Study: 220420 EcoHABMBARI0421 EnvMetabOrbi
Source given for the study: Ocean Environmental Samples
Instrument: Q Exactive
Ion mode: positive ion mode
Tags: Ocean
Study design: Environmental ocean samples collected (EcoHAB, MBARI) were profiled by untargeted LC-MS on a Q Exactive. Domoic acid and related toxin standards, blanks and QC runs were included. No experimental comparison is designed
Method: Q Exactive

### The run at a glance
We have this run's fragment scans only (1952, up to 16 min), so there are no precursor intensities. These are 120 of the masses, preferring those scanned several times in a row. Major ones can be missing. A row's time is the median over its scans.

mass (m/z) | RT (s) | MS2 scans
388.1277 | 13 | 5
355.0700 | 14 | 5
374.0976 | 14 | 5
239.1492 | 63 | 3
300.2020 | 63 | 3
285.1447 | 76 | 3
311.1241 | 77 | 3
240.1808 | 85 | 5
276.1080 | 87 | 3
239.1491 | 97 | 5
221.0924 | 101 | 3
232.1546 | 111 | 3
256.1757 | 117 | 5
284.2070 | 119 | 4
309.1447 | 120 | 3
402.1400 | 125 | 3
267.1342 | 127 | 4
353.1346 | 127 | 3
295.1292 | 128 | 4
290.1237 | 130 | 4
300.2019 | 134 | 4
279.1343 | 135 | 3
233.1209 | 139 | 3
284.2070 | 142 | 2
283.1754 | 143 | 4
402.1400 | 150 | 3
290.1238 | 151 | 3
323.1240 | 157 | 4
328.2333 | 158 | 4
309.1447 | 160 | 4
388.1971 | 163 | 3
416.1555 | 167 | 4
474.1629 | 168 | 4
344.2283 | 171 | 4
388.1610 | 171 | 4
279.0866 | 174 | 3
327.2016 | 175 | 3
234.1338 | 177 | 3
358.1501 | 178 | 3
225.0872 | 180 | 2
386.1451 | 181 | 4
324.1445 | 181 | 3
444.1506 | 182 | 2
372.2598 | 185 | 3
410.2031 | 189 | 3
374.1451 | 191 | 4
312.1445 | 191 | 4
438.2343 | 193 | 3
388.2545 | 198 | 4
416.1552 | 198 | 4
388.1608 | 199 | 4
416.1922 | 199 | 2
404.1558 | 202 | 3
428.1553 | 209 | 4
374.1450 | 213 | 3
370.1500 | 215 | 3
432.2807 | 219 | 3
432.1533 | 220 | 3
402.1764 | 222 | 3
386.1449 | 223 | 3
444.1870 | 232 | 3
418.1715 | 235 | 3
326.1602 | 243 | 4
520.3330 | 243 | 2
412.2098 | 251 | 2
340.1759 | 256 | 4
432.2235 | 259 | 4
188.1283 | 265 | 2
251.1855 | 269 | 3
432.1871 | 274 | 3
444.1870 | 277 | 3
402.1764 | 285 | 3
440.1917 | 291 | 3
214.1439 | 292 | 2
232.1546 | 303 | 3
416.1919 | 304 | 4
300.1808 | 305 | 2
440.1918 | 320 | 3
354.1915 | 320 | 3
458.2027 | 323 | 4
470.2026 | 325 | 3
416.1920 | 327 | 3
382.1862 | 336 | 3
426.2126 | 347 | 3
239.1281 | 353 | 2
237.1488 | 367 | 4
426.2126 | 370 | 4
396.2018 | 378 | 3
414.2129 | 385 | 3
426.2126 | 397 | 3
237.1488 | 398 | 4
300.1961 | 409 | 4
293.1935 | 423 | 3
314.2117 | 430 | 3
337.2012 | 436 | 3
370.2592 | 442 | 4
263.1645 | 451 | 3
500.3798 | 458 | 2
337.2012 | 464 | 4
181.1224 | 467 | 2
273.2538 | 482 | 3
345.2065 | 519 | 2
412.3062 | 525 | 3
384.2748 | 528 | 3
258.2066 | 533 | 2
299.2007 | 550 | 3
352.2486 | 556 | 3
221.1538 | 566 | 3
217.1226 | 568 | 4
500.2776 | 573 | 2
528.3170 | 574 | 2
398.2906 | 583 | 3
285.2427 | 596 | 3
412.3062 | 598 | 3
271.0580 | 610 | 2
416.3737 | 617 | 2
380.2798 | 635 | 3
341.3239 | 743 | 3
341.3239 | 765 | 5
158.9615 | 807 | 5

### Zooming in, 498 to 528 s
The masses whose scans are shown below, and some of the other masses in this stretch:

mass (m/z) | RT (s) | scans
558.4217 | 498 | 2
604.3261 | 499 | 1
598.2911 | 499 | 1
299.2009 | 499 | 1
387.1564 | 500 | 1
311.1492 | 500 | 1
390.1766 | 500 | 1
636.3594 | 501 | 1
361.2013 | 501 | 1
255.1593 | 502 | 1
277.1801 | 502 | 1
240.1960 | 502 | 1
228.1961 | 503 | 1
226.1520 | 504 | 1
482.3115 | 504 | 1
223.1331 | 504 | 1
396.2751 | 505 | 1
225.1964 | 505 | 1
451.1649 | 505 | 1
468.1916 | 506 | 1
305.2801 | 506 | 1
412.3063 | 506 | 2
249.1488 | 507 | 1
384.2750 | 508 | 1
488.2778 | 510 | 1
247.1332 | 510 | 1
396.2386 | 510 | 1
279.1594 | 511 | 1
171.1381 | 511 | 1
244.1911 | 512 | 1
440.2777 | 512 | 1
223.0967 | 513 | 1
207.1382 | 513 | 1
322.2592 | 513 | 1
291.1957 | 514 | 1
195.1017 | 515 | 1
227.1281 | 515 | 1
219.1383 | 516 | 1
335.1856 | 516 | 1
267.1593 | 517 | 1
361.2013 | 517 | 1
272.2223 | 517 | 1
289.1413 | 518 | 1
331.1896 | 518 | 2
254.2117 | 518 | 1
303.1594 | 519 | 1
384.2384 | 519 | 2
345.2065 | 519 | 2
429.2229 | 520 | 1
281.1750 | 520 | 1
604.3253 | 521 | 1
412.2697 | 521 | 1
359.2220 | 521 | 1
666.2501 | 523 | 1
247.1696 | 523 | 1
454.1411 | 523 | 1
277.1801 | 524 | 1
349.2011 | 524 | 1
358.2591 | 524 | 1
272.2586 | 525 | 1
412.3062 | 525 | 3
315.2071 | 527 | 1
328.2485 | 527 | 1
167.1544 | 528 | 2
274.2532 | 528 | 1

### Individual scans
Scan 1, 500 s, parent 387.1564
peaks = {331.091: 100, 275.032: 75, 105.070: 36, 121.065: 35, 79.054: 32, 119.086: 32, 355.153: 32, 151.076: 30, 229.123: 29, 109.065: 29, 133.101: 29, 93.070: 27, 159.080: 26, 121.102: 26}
By mass alone: 151.076 C9H11O2+, 121.065 C8H9O+, 119.086 C9H11+, 105.070 C8H9+, 79.054 C6H7+.

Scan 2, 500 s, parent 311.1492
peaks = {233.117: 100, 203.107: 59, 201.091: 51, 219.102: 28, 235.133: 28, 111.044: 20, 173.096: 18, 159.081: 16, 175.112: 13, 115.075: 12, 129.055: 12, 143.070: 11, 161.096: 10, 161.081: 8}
Fragments: 235.133 C14H19O3+, 233.117 C14H17O3+, 219.102 C13H15O3+, 203.107 C13H15O2+, 201.091 C13H13O2+, 111.044 C6H7O2+. Likely formula C16H22O6 ([M+H]+, ion C16H23O6+). Estimated probability 0.85.

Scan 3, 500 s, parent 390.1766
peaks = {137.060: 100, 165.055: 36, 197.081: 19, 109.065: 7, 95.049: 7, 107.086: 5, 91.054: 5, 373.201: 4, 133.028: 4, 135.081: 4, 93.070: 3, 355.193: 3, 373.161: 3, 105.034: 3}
Likely formula C17H24O9 ([M+NH4]+, ion C17H28NO9+). Estimated probability 0.89.

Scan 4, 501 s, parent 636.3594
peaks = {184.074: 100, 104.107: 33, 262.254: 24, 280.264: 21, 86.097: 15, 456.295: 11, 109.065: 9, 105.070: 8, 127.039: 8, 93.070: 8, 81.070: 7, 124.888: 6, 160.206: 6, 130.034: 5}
Neutral losses: C6H12O6 to 456.295. By mass alone: 127.039 C6H7O3+, 109.065 C7H9O+, 105.070 C8H9+, 104.107 C5H14NO+, 86.097 C5H12N+. Often a marker: 104.107 (choline); isomers are possible.

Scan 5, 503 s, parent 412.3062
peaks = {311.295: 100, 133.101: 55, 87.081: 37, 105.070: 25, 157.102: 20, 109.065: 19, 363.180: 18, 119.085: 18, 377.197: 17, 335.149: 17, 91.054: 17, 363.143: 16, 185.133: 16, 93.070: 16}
Likely formula C23H38O5 ([M+NH4]+, ion C23H42NO5+). Estimated probability 0.77.

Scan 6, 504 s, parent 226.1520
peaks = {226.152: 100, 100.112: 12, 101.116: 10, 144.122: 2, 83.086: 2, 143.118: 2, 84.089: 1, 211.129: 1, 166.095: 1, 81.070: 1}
By mass alone: 143.118 C7H15N2O+, 100.112 C6H14N+, 83.086 C6H11+.

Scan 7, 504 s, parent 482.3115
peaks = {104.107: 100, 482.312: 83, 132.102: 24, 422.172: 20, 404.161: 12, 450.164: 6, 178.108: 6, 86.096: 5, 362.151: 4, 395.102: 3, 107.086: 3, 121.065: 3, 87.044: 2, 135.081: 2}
Best ion formula, uncertain: C26H44NO7+. This scan alone may not settle the call. Estimated probability 0.87.

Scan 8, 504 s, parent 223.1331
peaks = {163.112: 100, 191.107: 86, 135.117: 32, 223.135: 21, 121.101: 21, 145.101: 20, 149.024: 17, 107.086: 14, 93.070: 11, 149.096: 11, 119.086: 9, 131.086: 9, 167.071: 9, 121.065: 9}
Ion formula C13H19O3+; adduct and structure open. Estimated probability 1.00.

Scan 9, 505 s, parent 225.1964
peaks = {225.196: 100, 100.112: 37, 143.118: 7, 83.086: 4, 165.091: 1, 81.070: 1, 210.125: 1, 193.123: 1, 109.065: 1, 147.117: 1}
[M+H]+ of C13H24N2O, probably Dicyclohexylurea, O=C(NC1CCCCC1)NC1CCCCC1. Estimated probability 0.70.
Possible structures for C13H24N2O [M+H]+ (probability): Dicyclohexylurea, O=C(NC1CCCCC1)NC1CCCCC1 (70%); none of these (30%)

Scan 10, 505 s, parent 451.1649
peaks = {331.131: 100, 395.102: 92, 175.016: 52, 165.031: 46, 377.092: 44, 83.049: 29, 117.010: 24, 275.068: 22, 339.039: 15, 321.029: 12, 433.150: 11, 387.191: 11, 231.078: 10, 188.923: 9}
Neutral losses: C4H8 to 395.102. Fragment formulas: 395.102 C15H25O8P2+, 377.092 C15H23O7P2+, 175.016 C6H8O4P+, 165.031 C5H10O4P+. Best ion formula, uncertain: C19H33O8P2+. Estimated probability 0.61.

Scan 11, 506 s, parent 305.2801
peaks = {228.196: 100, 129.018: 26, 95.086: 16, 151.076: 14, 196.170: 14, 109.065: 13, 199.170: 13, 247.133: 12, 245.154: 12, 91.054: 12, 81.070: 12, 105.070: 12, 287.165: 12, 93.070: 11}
By mass alone: 105.070 C8H9+, 95.086 C7H11+, 93.070 C7H9+, 91.054 C7H7+, 81.070 C6H9+. Ranked ion formulas (unconfirmed): C16H37N2O3+, score 0.18.

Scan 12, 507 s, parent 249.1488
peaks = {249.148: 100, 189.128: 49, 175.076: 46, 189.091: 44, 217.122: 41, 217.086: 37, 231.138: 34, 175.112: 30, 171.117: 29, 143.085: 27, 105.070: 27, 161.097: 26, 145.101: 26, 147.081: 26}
Ion formula C15H21O3+; adduct and structure open. Estimated probability 1.00.

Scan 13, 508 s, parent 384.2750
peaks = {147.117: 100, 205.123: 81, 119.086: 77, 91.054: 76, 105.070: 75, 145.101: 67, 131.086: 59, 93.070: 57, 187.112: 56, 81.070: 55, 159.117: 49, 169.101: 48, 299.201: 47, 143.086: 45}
Likely formula C21H34O5 ([M+NH4]+, ion C21H38NO5+). Estimated probability 0.99.

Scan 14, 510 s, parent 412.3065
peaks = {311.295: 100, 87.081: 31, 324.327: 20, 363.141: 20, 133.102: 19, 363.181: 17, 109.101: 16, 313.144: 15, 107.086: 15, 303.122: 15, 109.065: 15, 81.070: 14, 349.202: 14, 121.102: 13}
Ion formula C23H42NO5+; adduct and structure open. Estimated probability 0.97.

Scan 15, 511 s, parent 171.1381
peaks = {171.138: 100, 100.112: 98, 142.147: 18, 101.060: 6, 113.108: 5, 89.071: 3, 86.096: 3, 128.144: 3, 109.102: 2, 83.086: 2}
Likely formula C10H18O2 ([M+H]+, ion C10H19O2+). Some main peaks are unassigned, so the spectrum may be mixed.

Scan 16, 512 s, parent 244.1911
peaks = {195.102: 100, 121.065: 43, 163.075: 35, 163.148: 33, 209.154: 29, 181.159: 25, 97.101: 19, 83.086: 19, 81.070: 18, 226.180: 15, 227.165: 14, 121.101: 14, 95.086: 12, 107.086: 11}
Neutral losses: NH3 to 227.165, H2O to 226.180, H2O + NH3 to 209.154. Best ion formula, uncertain: C13H26NO3+. Estimated probability 0.82.

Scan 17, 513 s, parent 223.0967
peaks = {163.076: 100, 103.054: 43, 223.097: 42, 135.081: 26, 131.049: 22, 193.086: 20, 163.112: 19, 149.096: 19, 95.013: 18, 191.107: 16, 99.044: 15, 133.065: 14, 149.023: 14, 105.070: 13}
Fragment formulas: 193.086 C11H13O3+, 163.076 C10H11O2+, 149.096 C10H13O+, 135.081 C9H11O+, 131.049 C9H7O+, 103.054 C8H7+. Ion formula C12H15O4+; adduct and structure open. Estimated probability 0.99.

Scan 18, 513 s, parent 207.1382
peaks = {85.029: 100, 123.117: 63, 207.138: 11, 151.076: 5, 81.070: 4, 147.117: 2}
Assigned product ions: 123.117 C9H15+, 85.029 C4H5O2+. Ion formula C13H19O2+; adduct and structure open. Estimated probability 1.00.

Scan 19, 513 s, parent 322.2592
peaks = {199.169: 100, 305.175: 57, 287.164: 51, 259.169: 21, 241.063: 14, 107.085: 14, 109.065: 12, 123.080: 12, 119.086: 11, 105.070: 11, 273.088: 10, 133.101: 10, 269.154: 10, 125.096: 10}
Ion formula C16H36NO5+; adduct and structure open. Some main peaks are unassigned, so the spectrum may be mixed.

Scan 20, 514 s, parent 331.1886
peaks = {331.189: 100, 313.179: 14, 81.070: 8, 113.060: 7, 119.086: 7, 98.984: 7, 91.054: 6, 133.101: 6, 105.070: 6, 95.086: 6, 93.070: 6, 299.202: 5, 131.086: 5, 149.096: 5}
Neutral losses: H2O to 313.179. By mass alone: 133.101 C10H13+, 119.086 C9H11+, 113.060 C6H9O2+, 91.054 C7H7+, 81.070 C6H9+. Often a marker: 91.054 (benzyl or tropylium); isomers are possible.

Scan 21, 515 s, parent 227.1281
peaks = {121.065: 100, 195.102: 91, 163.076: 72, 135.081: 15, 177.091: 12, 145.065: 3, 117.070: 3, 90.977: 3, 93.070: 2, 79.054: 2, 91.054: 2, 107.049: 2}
Likely formula C12H18O4 ([M+H]+, ion C12H19O4+). Estimated probability 0.98.

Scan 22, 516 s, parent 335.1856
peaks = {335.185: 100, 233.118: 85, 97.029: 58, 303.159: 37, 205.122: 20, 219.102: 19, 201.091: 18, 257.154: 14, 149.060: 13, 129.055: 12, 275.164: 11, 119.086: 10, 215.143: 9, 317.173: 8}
Ion formula C19H27O5+; adduct and structure open. Estimated probability 1.00.

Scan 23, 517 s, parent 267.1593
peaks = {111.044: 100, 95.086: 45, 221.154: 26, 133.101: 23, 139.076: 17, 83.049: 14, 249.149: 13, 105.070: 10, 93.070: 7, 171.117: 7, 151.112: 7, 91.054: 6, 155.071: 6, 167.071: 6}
Assigned ions: 111.044 C6H7O2+, 95.086 C7H11+. Ion formula C15H23O4+; adduct and structure open. Estimated probability 1.00.

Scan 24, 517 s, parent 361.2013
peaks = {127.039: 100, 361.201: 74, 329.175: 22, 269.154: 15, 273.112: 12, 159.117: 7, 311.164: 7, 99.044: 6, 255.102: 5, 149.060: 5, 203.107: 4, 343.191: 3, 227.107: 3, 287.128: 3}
Ion formula C21H29O5+; adduct and structure open. Estimated probability 0.98.

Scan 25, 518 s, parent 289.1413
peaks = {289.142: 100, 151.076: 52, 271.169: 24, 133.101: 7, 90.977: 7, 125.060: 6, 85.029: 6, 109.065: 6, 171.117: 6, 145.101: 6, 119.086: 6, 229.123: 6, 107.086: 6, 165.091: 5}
Assigned product ions: 151.076 C9H11O2+, 133.101 C10H13+, 125.060 C7H9O2+. Likely formula C15H22O4 ([M+Na]+, ion C15H22NaO4+). Estimated probability 0.85.

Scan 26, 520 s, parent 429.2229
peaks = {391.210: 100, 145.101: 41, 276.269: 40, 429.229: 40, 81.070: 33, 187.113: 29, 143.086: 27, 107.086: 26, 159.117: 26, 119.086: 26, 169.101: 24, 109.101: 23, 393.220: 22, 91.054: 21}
By mass alone: 159.117 C12H15+, 145.101 C11H13+, 143.086 C11H11+, 107.086 C8H11+, 81.070 C6H9+.

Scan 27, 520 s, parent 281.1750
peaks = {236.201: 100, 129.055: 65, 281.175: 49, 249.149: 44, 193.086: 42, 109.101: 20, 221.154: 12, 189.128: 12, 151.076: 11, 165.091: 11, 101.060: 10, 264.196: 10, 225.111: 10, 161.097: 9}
Neutral losses: CH4O to 249.149, C2H4O2 to 221.154. Ion formula C16H25O4+; adduct and structure open. Estimated probability 1.00.

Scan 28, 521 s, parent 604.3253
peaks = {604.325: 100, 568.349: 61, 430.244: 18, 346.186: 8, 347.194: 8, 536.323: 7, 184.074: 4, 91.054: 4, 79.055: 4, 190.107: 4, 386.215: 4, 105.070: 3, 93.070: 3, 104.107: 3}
Neutral losses: HCl to 568.349. By mass alone: 105.070 C8H9+, 104.107 C5H14NO+, 93.070 C7H9+, 91.054 C7H7+, 79.055 C6H7+.

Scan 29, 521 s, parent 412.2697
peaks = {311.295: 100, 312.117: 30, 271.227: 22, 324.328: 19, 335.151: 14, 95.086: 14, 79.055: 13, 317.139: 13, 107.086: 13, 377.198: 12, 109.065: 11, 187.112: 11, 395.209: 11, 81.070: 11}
Best ion formula, uncertain: C22H38NO6+.

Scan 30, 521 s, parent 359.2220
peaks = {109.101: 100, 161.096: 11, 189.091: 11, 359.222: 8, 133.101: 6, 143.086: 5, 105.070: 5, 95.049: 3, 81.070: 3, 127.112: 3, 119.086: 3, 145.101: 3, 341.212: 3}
Ion formula C22H31O4+; adduct and structure open. Estimated probability 1.00.

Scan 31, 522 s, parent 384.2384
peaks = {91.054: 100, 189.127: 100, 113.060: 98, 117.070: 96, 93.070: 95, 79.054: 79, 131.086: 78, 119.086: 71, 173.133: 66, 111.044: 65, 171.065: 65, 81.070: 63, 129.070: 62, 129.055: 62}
Peaks explained: 189.127 C13H17O+, 117.070 C9H9+, 113.060 C6H9O2+, 91.054 C7H7+. Likely formula C20H30O6 ([M+NH4]+, ion C20H34NO6+). Estimated probability 0.99.

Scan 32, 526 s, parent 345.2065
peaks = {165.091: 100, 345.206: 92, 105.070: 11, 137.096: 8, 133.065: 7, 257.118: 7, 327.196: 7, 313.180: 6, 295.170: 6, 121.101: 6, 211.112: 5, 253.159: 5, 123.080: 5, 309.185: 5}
Ion formula C21H29O4+; adduct and structure open. Estimated probability 1.00.

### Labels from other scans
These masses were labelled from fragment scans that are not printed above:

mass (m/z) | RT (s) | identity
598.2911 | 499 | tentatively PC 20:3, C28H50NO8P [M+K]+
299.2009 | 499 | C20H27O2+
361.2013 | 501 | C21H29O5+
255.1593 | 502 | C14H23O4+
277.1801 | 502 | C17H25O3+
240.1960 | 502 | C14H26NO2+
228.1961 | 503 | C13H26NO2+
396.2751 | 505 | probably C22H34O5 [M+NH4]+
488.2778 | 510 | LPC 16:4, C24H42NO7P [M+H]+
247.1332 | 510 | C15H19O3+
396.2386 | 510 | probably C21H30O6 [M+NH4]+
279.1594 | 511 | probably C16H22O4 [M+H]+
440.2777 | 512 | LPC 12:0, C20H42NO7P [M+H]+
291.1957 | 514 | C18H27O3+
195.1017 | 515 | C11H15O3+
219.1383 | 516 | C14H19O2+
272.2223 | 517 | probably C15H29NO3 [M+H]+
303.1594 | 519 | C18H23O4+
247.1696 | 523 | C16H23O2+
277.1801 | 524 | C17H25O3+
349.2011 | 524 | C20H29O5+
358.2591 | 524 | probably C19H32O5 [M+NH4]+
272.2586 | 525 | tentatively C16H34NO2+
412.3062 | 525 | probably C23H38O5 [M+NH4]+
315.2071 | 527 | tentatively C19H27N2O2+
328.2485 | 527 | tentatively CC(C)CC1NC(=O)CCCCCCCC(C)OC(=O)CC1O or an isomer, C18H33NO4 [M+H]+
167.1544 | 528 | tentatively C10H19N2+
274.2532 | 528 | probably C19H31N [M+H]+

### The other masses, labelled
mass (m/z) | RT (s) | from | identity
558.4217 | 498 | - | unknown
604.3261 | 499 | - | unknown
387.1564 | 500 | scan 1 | unknown
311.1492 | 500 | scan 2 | probably C16H22O6 [M+H]+
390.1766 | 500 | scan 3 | probably C17H24O9 [M+NH4]+
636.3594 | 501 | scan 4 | unknown
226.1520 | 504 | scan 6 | unknown
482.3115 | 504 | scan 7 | tentatively C26H44NO7+
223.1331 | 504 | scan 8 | C13H19O3+
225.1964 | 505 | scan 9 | likely Dicyclohexylurea, C13H24N2O [M+H]+, usually a lab contaminant
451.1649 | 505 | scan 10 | tentatively C19H33O8P2+
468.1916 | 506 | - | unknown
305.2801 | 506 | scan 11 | unknown
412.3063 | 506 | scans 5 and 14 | probably C23H38O5 [M+NH4]+
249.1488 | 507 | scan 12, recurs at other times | C15H21O3+ (perhaps background, or a peak's tail)
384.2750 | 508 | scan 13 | probably C21H34O5 [M+NH4]+
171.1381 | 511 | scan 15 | probably C10H18O2 [M+H]+ (the spectrum may be mixed)
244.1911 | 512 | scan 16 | tentatively C13H26NO3+
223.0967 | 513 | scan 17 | C12H15O4+
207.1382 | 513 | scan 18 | C13H19O2+
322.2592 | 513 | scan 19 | probably C16H36NO5+ (the spectrum may be mixed)
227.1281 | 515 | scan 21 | probably C12H18O4 [M+H]+
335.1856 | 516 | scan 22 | C19H27O5+
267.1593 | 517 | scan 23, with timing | probably [M+H]+ of the molecule that gives 289.1413 (C15H22O4)
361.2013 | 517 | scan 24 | C21H29O5+
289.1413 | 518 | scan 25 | probably C15H22O4 [M+Na]+
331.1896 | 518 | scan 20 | unknown
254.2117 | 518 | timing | probably [M+H-H2O]+ of the molecule that gives 272.2223 (C15H29NO3)
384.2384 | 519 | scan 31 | probably C20H30O6 [M+NH4]+
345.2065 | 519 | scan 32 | C21H29O4+
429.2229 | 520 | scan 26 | unknown
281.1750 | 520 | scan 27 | C16H25O4+
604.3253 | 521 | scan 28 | unknown
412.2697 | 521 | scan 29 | tentatively C22H38NO6+
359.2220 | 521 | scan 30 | C22H31O4+
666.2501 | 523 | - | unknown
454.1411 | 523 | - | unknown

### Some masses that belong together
- At 517 s, 2 masses probably come from one molecule, C15H29NO3: 272.2223 [M+H]+ and 254.2117 [M+H-H2O]+.
- At 518 s, 2 masses probably come from one molecule, C15H22O4: 289.1413 [M+Na]+ and 267.1593 [M+H]+.